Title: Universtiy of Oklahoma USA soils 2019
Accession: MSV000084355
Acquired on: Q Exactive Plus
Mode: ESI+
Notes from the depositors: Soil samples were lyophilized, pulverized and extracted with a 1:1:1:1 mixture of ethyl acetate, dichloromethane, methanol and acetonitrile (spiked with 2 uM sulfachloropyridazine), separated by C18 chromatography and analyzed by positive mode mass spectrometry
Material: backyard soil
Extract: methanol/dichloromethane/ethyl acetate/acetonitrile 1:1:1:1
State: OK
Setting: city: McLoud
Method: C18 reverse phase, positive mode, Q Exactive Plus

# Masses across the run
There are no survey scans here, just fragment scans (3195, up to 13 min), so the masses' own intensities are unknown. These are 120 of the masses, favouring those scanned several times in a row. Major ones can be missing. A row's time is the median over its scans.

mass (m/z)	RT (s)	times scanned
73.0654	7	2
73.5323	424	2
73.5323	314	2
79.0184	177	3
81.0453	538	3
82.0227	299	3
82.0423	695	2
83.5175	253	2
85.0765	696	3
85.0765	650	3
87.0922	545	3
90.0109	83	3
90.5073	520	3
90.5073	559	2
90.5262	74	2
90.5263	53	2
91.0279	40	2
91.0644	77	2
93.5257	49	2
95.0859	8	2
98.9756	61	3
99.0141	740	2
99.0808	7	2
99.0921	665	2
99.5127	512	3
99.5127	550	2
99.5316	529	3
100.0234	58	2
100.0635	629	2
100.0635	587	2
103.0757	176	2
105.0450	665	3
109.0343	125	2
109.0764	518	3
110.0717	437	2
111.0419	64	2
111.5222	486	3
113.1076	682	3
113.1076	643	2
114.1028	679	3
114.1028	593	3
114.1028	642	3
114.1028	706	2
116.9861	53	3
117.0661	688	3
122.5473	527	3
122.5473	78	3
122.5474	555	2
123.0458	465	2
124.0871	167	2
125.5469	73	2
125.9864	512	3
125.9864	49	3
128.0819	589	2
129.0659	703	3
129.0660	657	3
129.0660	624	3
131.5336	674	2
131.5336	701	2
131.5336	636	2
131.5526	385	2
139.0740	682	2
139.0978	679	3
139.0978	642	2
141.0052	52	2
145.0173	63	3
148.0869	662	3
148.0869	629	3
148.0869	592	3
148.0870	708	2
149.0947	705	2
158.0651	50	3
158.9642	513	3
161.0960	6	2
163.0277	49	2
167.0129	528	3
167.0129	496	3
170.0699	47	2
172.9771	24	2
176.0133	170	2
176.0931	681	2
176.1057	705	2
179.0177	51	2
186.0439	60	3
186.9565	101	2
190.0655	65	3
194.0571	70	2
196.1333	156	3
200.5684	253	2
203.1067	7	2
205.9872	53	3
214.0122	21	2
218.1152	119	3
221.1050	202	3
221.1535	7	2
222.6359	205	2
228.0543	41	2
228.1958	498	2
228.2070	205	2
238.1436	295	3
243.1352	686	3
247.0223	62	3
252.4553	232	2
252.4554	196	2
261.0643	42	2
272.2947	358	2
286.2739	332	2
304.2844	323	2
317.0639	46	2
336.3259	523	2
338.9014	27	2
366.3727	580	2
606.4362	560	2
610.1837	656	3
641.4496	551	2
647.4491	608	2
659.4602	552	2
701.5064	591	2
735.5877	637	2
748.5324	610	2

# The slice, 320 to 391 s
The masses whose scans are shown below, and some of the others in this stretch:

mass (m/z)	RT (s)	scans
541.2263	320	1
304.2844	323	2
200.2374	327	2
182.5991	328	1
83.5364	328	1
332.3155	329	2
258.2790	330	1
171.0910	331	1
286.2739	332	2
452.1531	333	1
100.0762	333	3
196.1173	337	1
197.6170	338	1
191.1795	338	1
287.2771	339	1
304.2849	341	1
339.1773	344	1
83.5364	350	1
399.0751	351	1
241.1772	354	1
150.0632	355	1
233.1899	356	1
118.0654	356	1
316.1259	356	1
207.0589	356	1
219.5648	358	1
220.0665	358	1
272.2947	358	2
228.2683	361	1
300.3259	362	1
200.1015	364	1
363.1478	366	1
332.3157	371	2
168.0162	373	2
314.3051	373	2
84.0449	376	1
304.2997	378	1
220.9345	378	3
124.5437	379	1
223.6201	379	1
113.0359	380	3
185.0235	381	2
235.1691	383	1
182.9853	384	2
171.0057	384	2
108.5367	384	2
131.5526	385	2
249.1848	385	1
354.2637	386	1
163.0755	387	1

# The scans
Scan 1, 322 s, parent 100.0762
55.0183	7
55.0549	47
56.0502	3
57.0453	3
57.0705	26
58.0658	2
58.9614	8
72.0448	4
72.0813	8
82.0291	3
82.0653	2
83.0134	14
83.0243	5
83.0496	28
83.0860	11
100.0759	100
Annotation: Ion formula C5H10NO+; adduct and structure open. (p = 1.00).
Peak formulas, by exact mass:
- m/z 100.0759 precursor
- m/z 83.0496 C5H7O+ (loss of NH3)
- m/z 82.0653 C5H8N+ (loss of H2O)
- m/z 72.0813 C4H10N+ (loss of CO)
- m/z 72.0448 C3H6NO+ (loss of C2H4)
- m/z 58.0658 C3H8N+ (loss of C2H2O)
- m/z 57.0705 C4H9+ (loss of HNCO)
- m/z 56.0502 C3H6N+ (loss of C2H4O)
- m/z 55.0549 C4H7+ (loss of CH3NO)
- m/z 55.0183 C3H3O+ (loss of C2H7N)

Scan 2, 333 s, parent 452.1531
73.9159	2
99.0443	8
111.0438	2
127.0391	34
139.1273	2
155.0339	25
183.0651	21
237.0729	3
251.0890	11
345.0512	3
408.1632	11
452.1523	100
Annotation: Neutral losses: CO2 to 408.1632. Ranked ion formulas (unconfirmed): C19H27NNaO10+, score 0.27; C25H26NO5S+, score 0.25; C16H26N3O12+, score 0.09. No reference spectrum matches.

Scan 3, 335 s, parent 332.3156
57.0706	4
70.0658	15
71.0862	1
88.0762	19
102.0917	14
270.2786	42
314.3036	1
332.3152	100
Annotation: Ion formula C19H42NO3+; adduct and structure open. (p = 0.99). Likely class: Organonitrogen compounds.
Peak formulas, by exact mass:
- m/z 332.3152 precursor
- m/z 270.2786 C17H36NO+ (loss of C2H6O2)
- m/z 102.0917 C5H12NO+
- m/z 88.0762 C4H10NO+
- m/z 70.0658 C4H8N+
- m/z 57.0706 C4H9+

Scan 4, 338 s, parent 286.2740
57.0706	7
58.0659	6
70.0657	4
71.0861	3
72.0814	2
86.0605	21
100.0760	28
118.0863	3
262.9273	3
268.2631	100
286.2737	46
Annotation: C17H36NO2+; most likely C17H35NO2 as [M+H]+. No structure assigned. (p = 0.90).
Peak formulas, by exact mass:
- m/z 286.2737 precursor
- m/z 268.2631 C17H34NO+ (loss of H2O)
- m/z 100.0760 C5H10NO+
- m/z 86.0605 C4H8NO+
- m/z 70.0657 C4H8N+
- m/z 58.0659 C3H8N+
- m/z 57.0706 C4H9+

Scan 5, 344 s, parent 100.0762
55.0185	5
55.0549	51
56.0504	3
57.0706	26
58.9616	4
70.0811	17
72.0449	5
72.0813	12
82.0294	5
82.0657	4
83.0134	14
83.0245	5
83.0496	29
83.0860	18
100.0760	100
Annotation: Ion formula C5H10NO+; adduct and structure open. (p = 1.00).
Peak formulas, by exact mass:
- m/z 100.0760 precursor
- m/z 83.0496 C5H7O+ (loss of NH3)
- m/z 82.0657 C5H8N+ (loss of H2O)
- m/z 72.0813 C4H10N+ (loss of CO)
- m/z 72.0449 C3H6NO+ (loss of C2H4)
- m/z 57.0706 C4H9+ (loss of HNCO)
- m/z 56.0504 C3H6N+ (loss of C2H4O)
- m/z 55.0549 C4H7+ (loss of CH3NO)
- m/z 55.0185 C3H3O+ (loss of C2H7N)

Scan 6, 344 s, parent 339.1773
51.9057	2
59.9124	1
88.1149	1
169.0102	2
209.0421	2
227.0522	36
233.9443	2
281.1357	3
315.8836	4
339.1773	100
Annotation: C16H28NaO6+; most likely C16H28O6 as [M+Na]+. No structure assigned. (p = 0.97).
Peak formulas, by exact mass:
- m/z 339.1773 precursor
- m/z 281.1357 C13H22NaO5+ (loss of C3H6O)
- m/z 227.0522 C8H12NaO6+
- m/z 209.0421 C8H10NaO5+
- m/z 169.0102 C5H6NaO5+

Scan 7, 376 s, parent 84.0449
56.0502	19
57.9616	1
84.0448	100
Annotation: C4H6NO+; most likely C4H5NO as [M+H]+. No structure assigned. A better scan would help confirm this. (p = 0.73).
Peak formulas, by exact mass:
- m/z 84.0448 precursor
- m/z 56.0502 C3H6N+ (loss of CO)

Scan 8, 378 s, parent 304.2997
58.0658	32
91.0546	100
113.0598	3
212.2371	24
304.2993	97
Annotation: [M]+ of C21H38N; a weak lead is Benzododecinium, CCCCCCCCCCCC[N+](C)(C)Cc1ccccc1 or something close to it. (p = 0.63). Likely class: Benzene and substituted derivatives.
Peak formulas, by exact mass:
- m/z 304.2993 precursor
- m/z 212.2371 C14H30N+ (loss of C7H8)
- m/z 91.0546 C7H7+
- m/z 58.0658 C3H8N+

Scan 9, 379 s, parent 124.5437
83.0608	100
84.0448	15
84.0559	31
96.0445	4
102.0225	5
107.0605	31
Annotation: No formula scored well. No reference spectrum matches.

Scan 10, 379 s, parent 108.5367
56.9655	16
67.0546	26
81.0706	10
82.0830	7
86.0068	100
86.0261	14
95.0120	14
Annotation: No formula scored well. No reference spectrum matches.

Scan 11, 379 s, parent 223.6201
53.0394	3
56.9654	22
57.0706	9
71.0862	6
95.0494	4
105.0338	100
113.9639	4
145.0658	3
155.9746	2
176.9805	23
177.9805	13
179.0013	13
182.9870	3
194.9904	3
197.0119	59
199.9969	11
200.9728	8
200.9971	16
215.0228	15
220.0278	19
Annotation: No formula scored well. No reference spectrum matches.

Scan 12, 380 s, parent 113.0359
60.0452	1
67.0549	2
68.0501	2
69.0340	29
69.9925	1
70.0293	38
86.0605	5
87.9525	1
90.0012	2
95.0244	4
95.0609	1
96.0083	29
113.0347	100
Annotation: Tentatively Uracil, O=c1cc[nH]c(=O)[nH]1 (C4H4N2O2, [M+H]+). (p = 0.52).
Structure candidates for C4H4N2O2 [M+H]+, most likely first:
- 52% Uracil, O=c1cc[nH]c(=O)[nH]1
- 48% not listed
Peak formulas, by exact mass:
- m/z 113.0347 precursor
- m/z 96.0083 C4H2NO2+ (loss of NH3)
- m/z 95.0244 C4H3N2O+ (loss of H2O)
- m/z 70.0293 C3H4NO+ (loss of HNCO)

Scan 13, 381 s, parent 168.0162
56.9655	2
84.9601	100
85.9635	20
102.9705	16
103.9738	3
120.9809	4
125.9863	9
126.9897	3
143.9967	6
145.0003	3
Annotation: Likely inorganic or metal-containing ion. (p = 0.80)

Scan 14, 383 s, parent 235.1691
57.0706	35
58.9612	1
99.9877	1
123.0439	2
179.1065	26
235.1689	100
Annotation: [M+H]+ of C15H22O2; a weak lead is 3,5-Ditert-butyl-4-hydroxybenzaldehyde, CC(C)(C)c1cc(C=O)cc(C(C)(C)C)c1O or something close to it. (p = 0.59).
Structure candidates for C15H22O2 [M+H]+, most likely first:
- 46% 3,5-Ditert-butyl-4-hydroxybenzaldehyde, CC(C)(C)c1cc(C=O)cc(C(C)(C)C)c1O
- 6% 3,5-Di-tert-butylsalicylaldehyde, CC(C)(C)c1cc(C=O)c(O)c(C(C)(C)C)c1
- 48% not listed
Peak formulas, by exact mass:
- m/z 235.1689 precursor
- m/z 179.1065 C11H15O2+ (loss of C4H8)
- m/z 123.0439 C7H7O2+
- m/z 57.0706 C4H9+

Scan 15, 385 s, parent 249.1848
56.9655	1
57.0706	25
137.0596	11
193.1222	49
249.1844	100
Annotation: [M+H]+ of C16H24O2, probably 3',5'-Bis(tert-butyl)-4'-hydroxyacetophenone, CC(=O)c1cc(C(C)(C)C)c(O)c(C(C)(C)C)c1. (p = 0.76).
Structure candidates for C16H24O2 [M+H]+, most likely first:
- 76% 3',5'-Bis(tert-butyl)-4'-hydroxyacetophenone, CC(=O)c1cc(C(C)(C)C)c(O)c(C(C)(C)C)c1
- 3% 1-(3,5-ditert-butyl-2-hydroxyphenyl)ethanone, CC(=O)c1cc(C(C)(C)C)cc(C(C)(C)C)c1O
- 3% 7-tert-butyl-2,2,8-trimethyl-3,4-dihydrochromen-6-ol, Cc1c2c(cc(O)c1C(C)(C)C)CCC(C)(C)O2
- 18% not listed
Peak formulas, by exact mass:
- m/z 249.1844 precursor
- m/z 193.1222 C12H17O2+ (*c1cc(C(C)=O)cc(C(C)(C)C)c1O)
- m/z 137.0596 C8H9O2+
- m/z 57.0706 C4H9+ (*C(C)(C)C)

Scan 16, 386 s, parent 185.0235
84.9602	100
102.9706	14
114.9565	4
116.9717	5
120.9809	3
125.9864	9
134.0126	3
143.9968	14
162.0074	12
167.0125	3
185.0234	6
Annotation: Likely calcium adduct ion: CaC5H9N2O3+. (p = 0.93)

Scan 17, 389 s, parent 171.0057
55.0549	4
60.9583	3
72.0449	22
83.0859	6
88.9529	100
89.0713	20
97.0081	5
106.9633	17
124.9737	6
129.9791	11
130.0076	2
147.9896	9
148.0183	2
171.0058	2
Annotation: No formula scored well. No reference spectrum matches.

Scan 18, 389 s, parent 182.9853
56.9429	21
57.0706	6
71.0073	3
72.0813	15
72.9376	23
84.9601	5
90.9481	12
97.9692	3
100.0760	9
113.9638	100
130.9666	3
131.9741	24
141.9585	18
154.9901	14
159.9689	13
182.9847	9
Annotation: Likely inorganic or metal-containing ion. (p = 0.80)

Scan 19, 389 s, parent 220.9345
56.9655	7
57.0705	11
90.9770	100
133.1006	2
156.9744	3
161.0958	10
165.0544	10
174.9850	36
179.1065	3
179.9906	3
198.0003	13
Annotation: Likely inorganic or metal-containing ion. (p = 0.80)

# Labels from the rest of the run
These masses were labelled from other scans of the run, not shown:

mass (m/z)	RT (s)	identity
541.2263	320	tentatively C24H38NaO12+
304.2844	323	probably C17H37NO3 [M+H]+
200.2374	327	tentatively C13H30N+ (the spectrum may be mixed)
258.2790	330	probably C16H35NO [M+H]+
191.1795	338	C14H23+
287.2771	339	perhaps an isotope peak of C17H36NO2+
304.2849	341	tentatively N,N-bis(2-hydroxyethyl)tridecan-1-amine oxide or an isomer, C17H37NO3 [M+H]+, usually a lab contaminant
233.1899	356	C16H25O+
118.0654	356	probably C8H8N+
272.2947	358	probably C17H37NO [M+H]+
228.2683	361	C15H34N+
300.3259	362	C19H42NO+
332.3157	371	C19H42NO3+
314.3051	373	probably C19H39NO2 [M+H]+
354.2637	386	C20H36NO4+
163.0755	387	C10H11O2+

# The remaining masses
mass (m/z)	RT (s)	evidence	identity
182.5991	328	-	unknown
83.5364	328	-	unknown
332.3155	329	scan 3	C19H42NO3+
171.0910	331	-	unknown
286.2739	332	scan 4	probably C17H35NO2 [M+H]+
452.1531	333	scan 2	unknown
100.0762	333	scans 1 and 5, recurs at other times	C5H10NO+ (perhaps background, or a peak's tail)
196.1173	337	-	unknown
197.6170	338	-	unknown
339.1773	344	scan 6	probably C16H28O6 [M+Na]+
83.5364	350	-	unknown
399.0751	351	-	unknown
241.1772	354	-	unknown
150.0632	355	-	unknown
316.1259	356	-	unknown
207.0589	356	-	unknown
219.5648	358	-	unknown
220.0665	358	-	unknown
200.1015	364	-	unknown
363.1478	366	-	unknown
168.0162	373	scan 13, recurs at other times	probably an inorganic or metal-containing ion (perhaps background, or a peak's tail)
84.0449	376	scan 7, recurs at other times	probably C4H5NO [M+H]+ (perhaps background, or a peak's tail)
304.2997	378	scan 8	tentatively Benzododecinium or an isomer, C21H38N [M]+, usually a lab contaminant
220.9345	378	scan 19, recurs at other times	probably an inorganic or metal-containing ion (perhaps background, or a peak's tail)
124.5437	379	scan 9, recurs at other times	unknown (perhaps background, or a peak's tail)
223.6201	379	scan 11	unknown
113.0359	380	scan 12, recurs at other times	tentatively Uracil, C4H4N2O2 [M+H]+ (perhaps background, or a peak's tail)
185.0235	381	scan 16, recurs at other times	probably a calcium adduct ion (perhaps background, or a peak's tail)
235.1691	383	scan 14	tentatively 3,5-Ditert-butyl-4-hydroxybenzaldehyde or an isomer, C15H22O2 [M+H]+, usually a lab contaminant
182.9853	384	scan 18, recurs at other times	probably an inorganic or metal-containing ion (perhaps background, or a peak's tail)
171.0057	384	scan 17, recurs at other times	unknown (perhaps background, or a peak's tail)
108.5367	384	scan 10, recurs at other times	unknown (perhaps background, or a peak's tail)
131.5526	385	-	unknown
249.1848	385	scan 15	likely 3',5'-Bis(tert-butyl)-4'-hydroxyacetophenone, C16H24O2 [M+H]+, usually a lab contaminant